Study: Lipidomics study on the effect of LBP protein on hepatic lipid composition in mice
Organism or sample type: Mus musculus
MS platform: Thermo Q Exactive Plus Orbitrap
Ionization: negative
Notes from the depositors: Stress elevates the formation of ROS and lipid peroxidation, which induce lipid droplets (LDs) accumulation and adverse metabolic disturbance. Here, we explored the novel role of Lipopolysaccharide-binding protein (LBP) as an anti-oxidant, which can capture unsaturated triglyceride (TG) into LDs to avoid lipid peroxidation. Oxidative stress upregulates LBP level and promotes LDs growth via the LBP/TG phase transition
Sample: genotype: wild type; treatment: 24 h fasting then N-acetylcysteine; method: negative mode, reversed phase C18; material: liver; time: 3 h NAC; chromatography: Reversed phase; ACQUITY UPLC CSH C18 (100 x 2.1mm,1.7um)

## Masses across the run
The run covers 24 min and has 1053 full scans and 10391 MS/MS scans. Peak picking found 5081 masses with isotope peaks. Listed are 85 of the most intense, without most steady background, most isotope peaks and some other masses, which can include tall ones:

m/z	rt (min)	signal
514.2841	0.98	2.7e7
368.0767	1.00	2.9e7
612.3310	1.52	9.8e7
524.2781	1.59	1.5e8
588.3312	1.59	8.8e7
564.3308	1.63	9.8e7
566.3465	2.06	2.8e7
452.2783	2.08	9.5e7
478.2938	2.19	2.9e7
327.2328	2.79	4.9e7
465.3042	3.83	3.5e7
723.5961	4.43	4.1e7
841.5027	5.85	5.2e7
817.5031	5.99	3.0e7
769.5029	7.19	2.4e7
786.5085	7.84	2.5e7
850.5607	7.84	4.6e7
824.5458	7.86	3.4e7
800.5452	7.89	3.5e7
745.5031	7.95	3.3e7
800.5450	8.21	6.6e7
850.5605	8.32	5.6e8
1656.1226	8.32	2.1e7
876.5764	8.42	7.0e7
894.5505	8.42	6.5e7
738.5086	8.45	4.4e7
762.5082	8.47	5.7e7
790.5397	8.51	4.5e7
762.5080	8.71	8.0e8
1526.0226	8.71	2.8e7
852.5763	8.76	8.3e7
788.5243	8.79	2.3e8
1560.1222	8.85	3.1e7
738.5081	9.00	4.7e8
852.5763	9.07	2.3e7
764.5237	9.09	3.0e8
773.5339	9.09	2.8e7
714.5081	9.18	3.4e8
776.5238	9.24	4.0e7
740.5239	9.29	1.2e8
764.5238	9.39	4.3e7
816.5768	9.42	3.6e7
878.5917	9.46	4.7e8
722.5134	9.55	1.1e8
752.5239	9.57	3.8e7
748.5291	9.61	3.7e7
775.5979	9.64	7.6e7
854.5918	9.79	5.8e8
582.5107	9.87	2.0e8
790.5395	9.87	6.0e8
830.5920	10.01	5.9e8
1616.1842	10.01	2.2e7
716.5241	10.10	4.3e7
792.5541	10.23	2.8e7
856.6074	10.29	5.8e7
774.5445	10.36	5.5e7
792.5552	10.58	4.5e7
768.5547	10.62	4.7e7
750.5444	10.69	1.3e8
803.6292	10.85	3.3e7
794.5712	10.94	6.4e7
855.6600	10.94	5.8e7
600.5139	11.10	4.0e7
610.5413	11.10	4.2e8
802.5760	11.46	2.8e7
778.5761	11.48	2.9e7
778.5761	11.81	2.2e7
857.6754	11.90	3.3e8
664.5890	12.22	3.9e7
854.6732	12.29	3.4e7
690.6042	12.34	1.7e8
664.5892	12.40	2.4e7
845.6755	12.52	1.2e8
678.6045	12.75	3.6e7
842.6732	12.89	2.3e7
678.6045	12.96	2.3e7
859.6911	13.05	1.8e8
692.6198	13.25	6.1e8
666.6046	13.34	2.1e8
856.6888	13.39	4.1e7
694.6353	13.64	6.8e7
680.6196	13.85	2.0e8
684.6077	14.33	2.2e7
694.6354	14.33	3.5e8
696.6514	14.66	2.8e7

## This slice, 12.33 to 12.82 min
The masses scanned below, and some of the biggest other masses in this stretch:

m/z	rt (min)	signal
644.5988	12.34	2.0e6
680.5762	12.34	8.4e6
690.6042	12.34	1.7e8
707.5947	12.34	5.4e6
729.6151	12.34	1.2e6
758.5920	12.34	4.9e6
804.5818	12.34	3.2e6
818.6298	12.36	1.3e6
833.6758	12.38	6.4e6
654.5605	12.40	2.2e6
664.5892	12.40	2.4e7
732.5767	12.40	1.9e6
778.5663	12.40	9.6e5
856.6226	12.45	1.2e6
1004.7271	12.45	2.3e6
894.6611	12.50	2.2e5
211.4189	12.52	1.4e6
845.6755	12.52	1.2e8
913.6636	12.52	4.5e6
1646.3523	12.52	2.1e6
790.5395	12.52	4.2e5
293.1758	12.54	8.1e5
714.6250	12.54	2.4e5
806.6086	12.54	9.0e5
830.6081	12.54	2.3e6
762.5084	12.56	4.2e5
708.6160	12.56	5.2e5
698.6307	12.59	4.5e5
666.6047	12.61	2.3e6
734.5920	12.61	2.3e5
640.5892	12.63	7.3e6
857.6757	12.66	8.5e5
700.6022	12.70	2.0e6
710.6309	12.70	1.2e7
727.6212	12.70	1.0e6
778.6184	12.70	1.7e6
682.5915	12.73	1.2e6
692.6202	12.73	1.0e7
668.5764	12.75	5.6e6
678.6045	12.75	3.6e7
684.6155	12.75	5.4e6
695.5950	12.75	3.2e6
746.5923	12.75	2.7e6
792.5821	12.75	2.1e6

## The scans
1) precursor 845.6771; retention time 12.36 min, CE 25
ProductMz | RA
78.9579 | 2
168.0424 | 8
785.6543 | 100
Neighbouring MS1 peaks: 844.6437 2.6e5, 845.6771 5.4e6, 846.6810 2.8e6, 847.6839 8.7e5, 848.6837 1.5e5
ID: Likely formula C46H93N2O6P ([M+HCOO]-, ion C47H94N2O8P-). Confidence 0.91. Class: Sphingolipids.
Fragment ions: 168.0424 C4H11NO4P- | 785.6543 C45H90N2O6P-

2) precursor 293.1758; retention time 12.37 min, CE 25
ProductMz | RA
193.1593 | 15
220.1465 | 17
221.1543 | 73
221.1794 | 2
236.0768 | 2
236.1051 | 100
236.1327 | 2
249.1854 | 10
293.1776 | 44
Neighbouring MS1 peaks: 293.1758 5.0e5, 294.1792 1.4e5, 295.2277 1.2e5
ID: The ion is C17H25O4-. Confidence 1.00.
Fragment ions: 193.1593 C13H21O- | 220.1465 C14H20O2-• | 221.1543 C14H21O2- | 236.1051 C13H16O4-• | 249.1854 C16H25O2- | 293.1776 precursor

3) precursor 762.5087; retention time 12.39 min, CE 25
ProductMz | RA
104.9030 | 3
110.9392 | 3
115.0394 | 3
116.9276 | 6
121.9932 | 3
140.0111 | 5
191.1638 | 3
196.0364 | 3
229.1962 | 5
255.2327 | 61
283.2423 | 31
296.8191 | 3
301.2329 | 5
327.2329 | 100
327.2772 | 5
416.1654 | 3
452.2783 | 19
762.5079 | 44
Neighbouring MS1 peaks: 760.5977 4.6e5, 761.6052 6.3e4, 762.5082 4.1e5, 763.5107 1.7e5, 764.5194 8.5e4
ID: PE 16:0_22:6, C43H74NO8P, [M-H]-; phosphatidylethanolamine by its class-specific fragments.
Fragment ions: 140.0111 C2H7NO4P- | 229.1962 C17H25- | 255.2327 C16H31O2- | 283.2423 C21H31- | 327.2329 C22H31O2- | 452.2783 C21H43NO7P- | 762.5079 precursor

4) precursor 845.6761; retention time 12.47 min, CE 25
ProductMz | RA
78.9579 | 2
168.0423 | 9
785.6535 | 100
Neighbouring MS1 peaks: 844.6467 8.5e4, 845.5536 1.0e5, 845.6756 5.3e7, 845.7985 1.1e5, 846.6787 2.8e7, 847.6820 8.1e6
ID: Likely formula C46H93N2O6P ([M+HCOO]-, ion C47H94N2O8P-). Confidence 0.91.
Fragment ions: 168.0423 C4H11NO4P- | 785.6535 C45H90N2O6P-

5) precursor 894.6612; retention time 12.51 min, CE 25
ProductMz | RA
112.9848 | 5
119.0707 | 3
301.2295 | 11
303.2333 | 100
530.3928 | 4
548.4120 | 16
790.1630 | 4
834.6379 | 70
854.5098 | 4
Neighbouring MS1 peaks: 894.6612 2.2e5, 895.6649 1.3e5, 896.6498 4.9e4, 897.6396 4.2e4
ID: Likely formula C50H92NO7P ([M+HCOO]-, ion C51H93NO9P-). Confidence 0.88.
Fragment ions: 303.2333 C20H31O2- | 834.6379 C49H89NO7P-

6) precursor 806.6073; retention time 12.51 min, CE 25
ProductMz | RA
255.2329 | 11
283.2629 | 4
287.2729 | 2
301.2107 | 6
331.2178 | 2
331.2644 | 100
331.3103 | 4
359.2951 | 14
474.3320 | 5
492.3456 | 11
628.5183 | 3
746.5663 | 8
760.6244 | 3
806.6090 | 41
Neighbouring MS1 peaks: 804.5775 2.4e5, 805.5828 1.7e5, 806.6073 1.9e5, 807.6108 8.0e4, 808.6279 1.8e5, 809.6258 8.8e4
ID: The ion is C47H85NO7P-. Confidence 0.95.
Fragment ions: 255.2329 C16H31O2- | 331.2644 C22H35O2- | 359.2951 C24H39O2- | 492.3456 C25H51NO6P- | 806.6090 precursor

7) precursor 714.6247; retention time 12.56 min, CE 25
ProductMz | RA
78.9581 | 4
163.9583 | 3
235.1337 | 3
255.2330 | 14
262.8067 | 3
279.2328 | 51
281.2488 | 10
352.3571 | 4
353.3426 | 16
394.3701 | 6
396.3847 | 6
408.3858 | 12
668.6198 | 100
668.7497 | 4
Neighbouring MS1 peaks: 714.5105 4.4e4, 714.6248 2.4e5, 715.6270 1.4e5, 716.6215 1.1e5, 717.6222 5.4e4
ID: The ion is C42H84NO7-. Confidence 0.98.
Fragment ions: 255.2330 C16H31O2- | 279.2328 C18H31O2- | 281.2488 C18H33O2- | 353.3426 C23H45O2- | 396.3847 C25H50NO2- | 668.6198 C41H82NO5-

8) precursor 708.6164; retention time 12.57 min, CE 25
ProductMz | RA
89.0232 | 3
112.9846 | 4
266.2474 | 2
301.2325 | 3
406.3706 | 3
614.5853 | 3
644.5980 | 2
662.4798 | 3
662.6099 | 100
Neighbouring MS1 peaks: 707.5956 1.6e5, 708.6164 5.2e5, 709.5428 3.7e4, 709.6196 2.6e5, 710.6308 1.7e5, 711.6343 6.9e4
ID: The ion is C43H82NO6-. Confidence 0.99.
Fragment ions: 662.6099 C42H80NO4-

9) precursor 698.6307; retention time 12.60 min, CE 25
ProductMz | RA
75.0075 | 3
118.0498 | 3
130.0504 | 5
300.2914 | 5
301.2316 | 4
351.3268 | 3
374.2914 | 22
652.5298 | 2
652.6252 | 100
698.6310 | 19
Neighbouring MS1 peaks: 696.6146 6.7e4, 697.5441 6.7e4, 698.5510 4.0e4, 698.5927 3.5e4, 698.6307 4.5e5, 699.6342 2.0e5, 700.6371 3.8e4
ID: The ion is C42H84NO6-. Confidence 0.98.
Fragment ions: 130.0504 C5H8NO3- | 300.2914 C18H38NO2- | 374.2914 C20H40NO5- | 652.6252 C41H82NO4- | 698.6310 precursor

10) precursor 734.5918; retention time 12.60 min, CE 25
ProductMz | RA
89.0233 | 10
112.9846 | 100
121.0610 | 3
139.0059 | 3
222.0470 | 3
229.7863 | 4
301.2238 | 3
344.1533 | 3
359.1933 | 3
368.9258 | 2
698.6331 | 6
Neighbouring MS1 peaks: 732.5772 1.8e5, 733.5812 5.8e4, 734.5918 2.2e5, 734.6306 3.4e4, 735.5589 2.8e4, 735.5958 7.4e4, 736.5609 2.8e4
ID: The ion is C42H81NNaO7-. This ion alone may not settle the call. Confidence 0.91.
Fragment ions: 89.0233 C3H5O3- | 112.9846 C2H2NaO4-

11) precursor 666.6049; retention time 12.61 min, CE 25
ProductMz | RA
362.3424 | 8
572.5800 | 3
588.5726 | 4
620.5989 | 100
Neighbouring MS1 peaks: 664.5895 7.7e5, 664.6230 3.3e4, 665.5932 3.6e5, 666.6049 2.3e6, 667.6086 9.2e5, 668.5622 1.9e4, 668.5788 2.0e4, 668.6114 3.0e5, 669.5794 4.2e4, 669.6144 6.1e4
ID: The ion is C41H80NO5-. Confidence 1.00.
Fragment ions: 362.3424 C24H44NO- | 588.5726 C39H74NO2- | 620.5989 C40H78NO3-

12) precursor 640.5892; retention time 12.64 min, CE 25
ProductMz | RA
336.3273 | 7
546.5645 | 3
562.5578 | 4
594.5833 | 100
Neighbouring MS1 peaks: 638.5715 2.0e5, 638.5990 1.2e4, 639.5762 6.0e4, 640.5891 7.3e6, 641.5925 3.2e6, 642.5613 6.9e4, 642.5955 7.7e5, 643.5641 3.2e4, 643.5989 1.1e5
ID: The ion is C39H78NO5-. Confidence 1.00.
Fragment ions: 336.3273 C22H42NO- | 594.5833 C38H76NO3-

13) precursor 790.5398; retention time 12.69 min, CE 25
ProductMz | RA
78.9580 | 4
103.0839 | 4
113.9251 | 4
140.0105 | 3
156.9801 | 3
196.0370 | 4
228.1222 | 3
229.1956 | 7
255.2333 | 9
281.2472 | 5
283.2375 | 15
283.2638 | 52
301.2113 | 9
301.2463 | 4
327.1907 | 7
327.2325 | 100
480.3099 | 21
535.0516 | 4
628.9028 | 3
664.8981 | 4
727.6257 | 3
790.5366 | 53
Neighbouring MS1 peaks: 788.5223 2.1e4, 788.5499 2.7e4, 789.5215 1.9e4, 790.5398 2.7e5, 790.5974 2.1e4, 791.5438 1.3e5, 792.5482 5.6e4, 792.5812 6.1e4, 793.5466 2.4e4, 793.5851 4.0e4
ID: Level 3: PE 18:0_22:6 | C45H78NO8P | [M-H]-.
Fragment ions: 196.0370 C5H11NO5P- | 229.1956 C17H25- | 255.2333 C16H31O2- | 283.2638 C18H35O2- | 327.2325 C22H31O2- | 480.3099 C23H47NO7P- | 790.5366 precursor

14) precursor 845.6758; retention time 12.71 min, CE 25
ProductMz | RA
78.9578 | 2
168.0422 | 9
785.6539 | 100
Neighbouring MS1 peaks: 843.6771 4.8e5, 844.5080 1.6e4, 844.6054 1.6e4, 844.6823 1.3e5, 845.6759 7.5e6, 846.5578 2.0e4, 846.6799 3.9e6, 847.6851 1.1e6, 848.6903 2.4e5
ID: Likely formula C46H93N2O6P ([M+HCOO]-, ion C47H94N2O8P-). Confidence 0.91.
Fragment ions: 168.0422 C4H11NO4P- | 785.6539 C45H90N2O6P-

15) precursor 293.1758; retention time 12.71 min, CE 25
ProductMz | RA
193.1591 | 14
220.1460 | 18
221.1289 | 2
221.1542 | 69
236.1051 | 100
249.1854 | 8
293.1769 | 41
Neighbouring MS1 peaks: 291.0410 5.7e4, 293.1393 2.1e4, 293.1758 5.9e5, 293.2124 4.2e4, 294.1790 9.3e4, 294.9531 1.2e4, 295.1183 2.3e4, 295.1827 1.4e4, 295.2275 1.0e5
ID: The ion is C17H25O4-. Confidence 1.00.
Fragment ions: 193.1591 C13H21O- | 220.1460 C14H20O2-• | 221.1542 C14H21O2- | 236.1051 C13H16O4-• | 249.1854 C16H25O2- | 293.1769 precursor

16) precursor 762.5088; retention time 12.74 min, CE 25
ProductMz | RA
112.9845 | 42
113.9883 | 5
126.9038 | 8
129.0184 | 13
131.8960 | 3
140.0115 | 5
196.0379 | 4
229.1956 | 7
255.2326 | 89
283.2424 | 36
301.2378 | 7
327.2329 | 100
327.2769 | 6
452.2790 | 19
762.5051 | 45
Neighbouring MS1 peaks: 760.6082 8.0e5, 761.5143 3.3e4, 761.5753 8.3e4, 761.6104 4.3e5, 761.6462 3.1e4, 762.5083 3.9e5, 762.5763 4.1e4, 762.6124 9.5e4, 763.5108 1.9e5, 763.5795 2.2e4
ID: phosphatidylethanolamine; PE 16:0_22:6; C43H74NO8P; [M-H]-.
Fragment ions: 129.0184 C5H5O4- | 140.0115 C2H7NO4P- | 196.0379 C5H11NO5P- | 229.1956 C17H25- | 255.2326 C16H31O2- | 283.2424 C21H31- | 301.2378 C17H33O4- | 327.2329 C22H31O2- | 762.5051 precursor

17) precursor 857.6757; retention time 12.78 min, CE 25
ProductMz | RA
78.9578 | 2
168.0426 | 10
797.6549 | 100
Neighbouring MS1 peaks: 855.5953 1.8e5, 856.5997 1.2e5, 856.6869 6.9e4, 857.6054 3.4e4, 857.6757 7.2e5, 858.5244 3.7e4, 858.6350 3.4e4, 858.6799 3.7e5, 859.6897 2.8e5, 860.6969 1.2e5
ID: [M+HCOO]- of SM 42:2;O2, C47H93N2O6P. Confidence 1.00.
Fragment ions: 168.0426 C4H11NO4P- | 797.6549 C46H90N2O6P-

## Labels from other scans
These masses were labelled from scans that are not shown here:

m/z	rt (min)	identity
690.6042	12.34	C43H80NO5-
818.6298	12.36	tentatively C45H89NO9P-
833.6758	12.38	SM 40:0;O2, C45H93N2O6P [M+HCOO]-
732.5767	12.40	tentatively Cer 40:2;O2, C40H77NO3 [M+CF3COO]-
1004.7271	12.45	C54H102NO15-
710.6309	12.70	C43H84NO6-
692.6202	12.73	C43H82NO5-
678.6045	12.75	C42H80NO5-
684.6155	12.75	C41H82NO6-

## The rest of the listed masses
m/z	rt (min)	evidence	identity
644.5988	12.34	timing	probably [M-H]- of the molecule that gives 690.6042 (C42H79NO3)
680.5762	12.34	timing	probably [M+Cl]- of the molecule that gives 690.6042 (C42H79NO3)
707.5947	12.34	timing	probably [M+NO3]- of the molecule that gives 690.6042 (C42H79NO3)
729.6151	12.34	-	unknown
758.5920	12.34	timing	probably [M+HCOO+HCOONa]- of the molecule that gives 690.6042 (C42H79NO3)
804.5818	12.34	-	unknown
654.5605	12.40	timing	probably [M+Cl]- of the molecule that gives 732.5767 (tentatively Cer 40:2;O2)
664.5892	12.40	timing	probably [M+HCOO]- of the molecule that gives 732.5767 (tentatively Cer 40:2;O2)
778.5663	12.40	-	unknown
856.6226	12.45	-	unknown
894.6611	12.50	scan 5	probably C50H92NO7P [M+HCOO]-
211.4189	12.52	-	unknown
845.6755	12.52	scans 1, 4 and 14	probably C46H93N2O6P [M+HCOO]-
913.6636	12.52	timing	probably [M+HCOO+HCOONa]- of the molecule that gives 845.6755 (C46H93N2O6P)
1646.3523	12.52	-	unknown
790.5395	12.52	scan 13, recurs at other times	PE 18:0_22:6, C45H78NO8P [M-H]- (perhaps background, or a peak's tail)
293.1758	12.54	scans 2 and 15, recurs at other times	C17H25O4- (perhaps background, or a peak's tail)
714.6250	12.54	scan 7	C42H84NO7-
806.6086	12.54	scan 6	C47H85NO7P-
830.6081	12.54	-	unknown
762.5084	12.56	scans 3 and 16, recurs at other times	PE 16:0_22:6, C43H74NO8P [M-H]- (perhaps background, or a peak's tail)
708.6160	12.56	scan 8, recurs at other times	C43H82NO6- (perhaps background, or a peak's tail)
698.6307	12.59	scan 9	C42H84NO6-
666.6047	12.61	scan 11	C41H80NO5-
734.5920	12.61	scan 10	probably C42H81NNaO7-
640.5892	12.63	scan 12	C39H78NO5-
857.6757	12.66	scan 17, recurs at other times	SM 42:2;O2, C47H93N2O6P [M+HCOO]- (perhaps background, or a peak's tail)
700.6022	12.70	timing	probably [M+Cl]- of the molecule that gives 710.6309 (C42H83NO4)
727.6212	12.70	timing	probably [M+NO3]- of the molecule that gives 710.6309 (C42H83NO4)
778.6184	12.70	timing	probably [M+HCOO+HCOONa]- of the molecule that gives 710.6309 (C42H83NO4)
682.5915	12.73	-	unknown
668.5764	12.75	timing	probably [M+Cl]- of the molecule that gives 678.6045 (C41H79NO3)
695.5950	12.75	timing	probably [M+NO3]- of the molecule that gives 678.6045 (C41H79NO3)
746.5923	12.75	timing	probably [M+HCOO+HCOONa]- of the molecule that gives 678.6045 (C41H79NO3)
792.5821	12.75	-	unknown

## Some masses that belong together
- At 12.34 min, 5 masses probably come from one molecule, C42H79NO3: 690.6042 [M+HCOO]-, 644.5988 [M-H]-, 680.5762 [M+Cl]-, 707.5947 [M+NO3]- and 758.5920 [M+HCOO+HCOONa]-.
- At 12.40 min, 3 masses probably come from one molecule, tentatively Cer 40:2;O2 (C40H77NO3): 732.5767 [M+CF3COO]-, 664.5892 [M+HCOO]- and 654.5605 [M+Cl]-.
- At 12.52 min, 2 masses probably come from one molecule, C46H93N2O6P: 845.6755 [M+HCOO]- and 913.6636 [M+HCOO+HCOONa]-.
- At 12.70 min, 4 masses probably come from one molecule, C42H83NO4: 710.6309 [M+HCOO]-, 700.6022 [M+Cl]-, 727.6212 [M+NO3]- and 778.6184 [M+HCOO+HCOONa]-.
- At 12.75 min, 4 masses probably come from one molecule, C41H79NO3: 678.6045 [M+HCOO]-, 668.5764 [M+Cl]-, 695.5950 [M+NO3]- and 746.5923 [M+HCOO+HCOONa]-.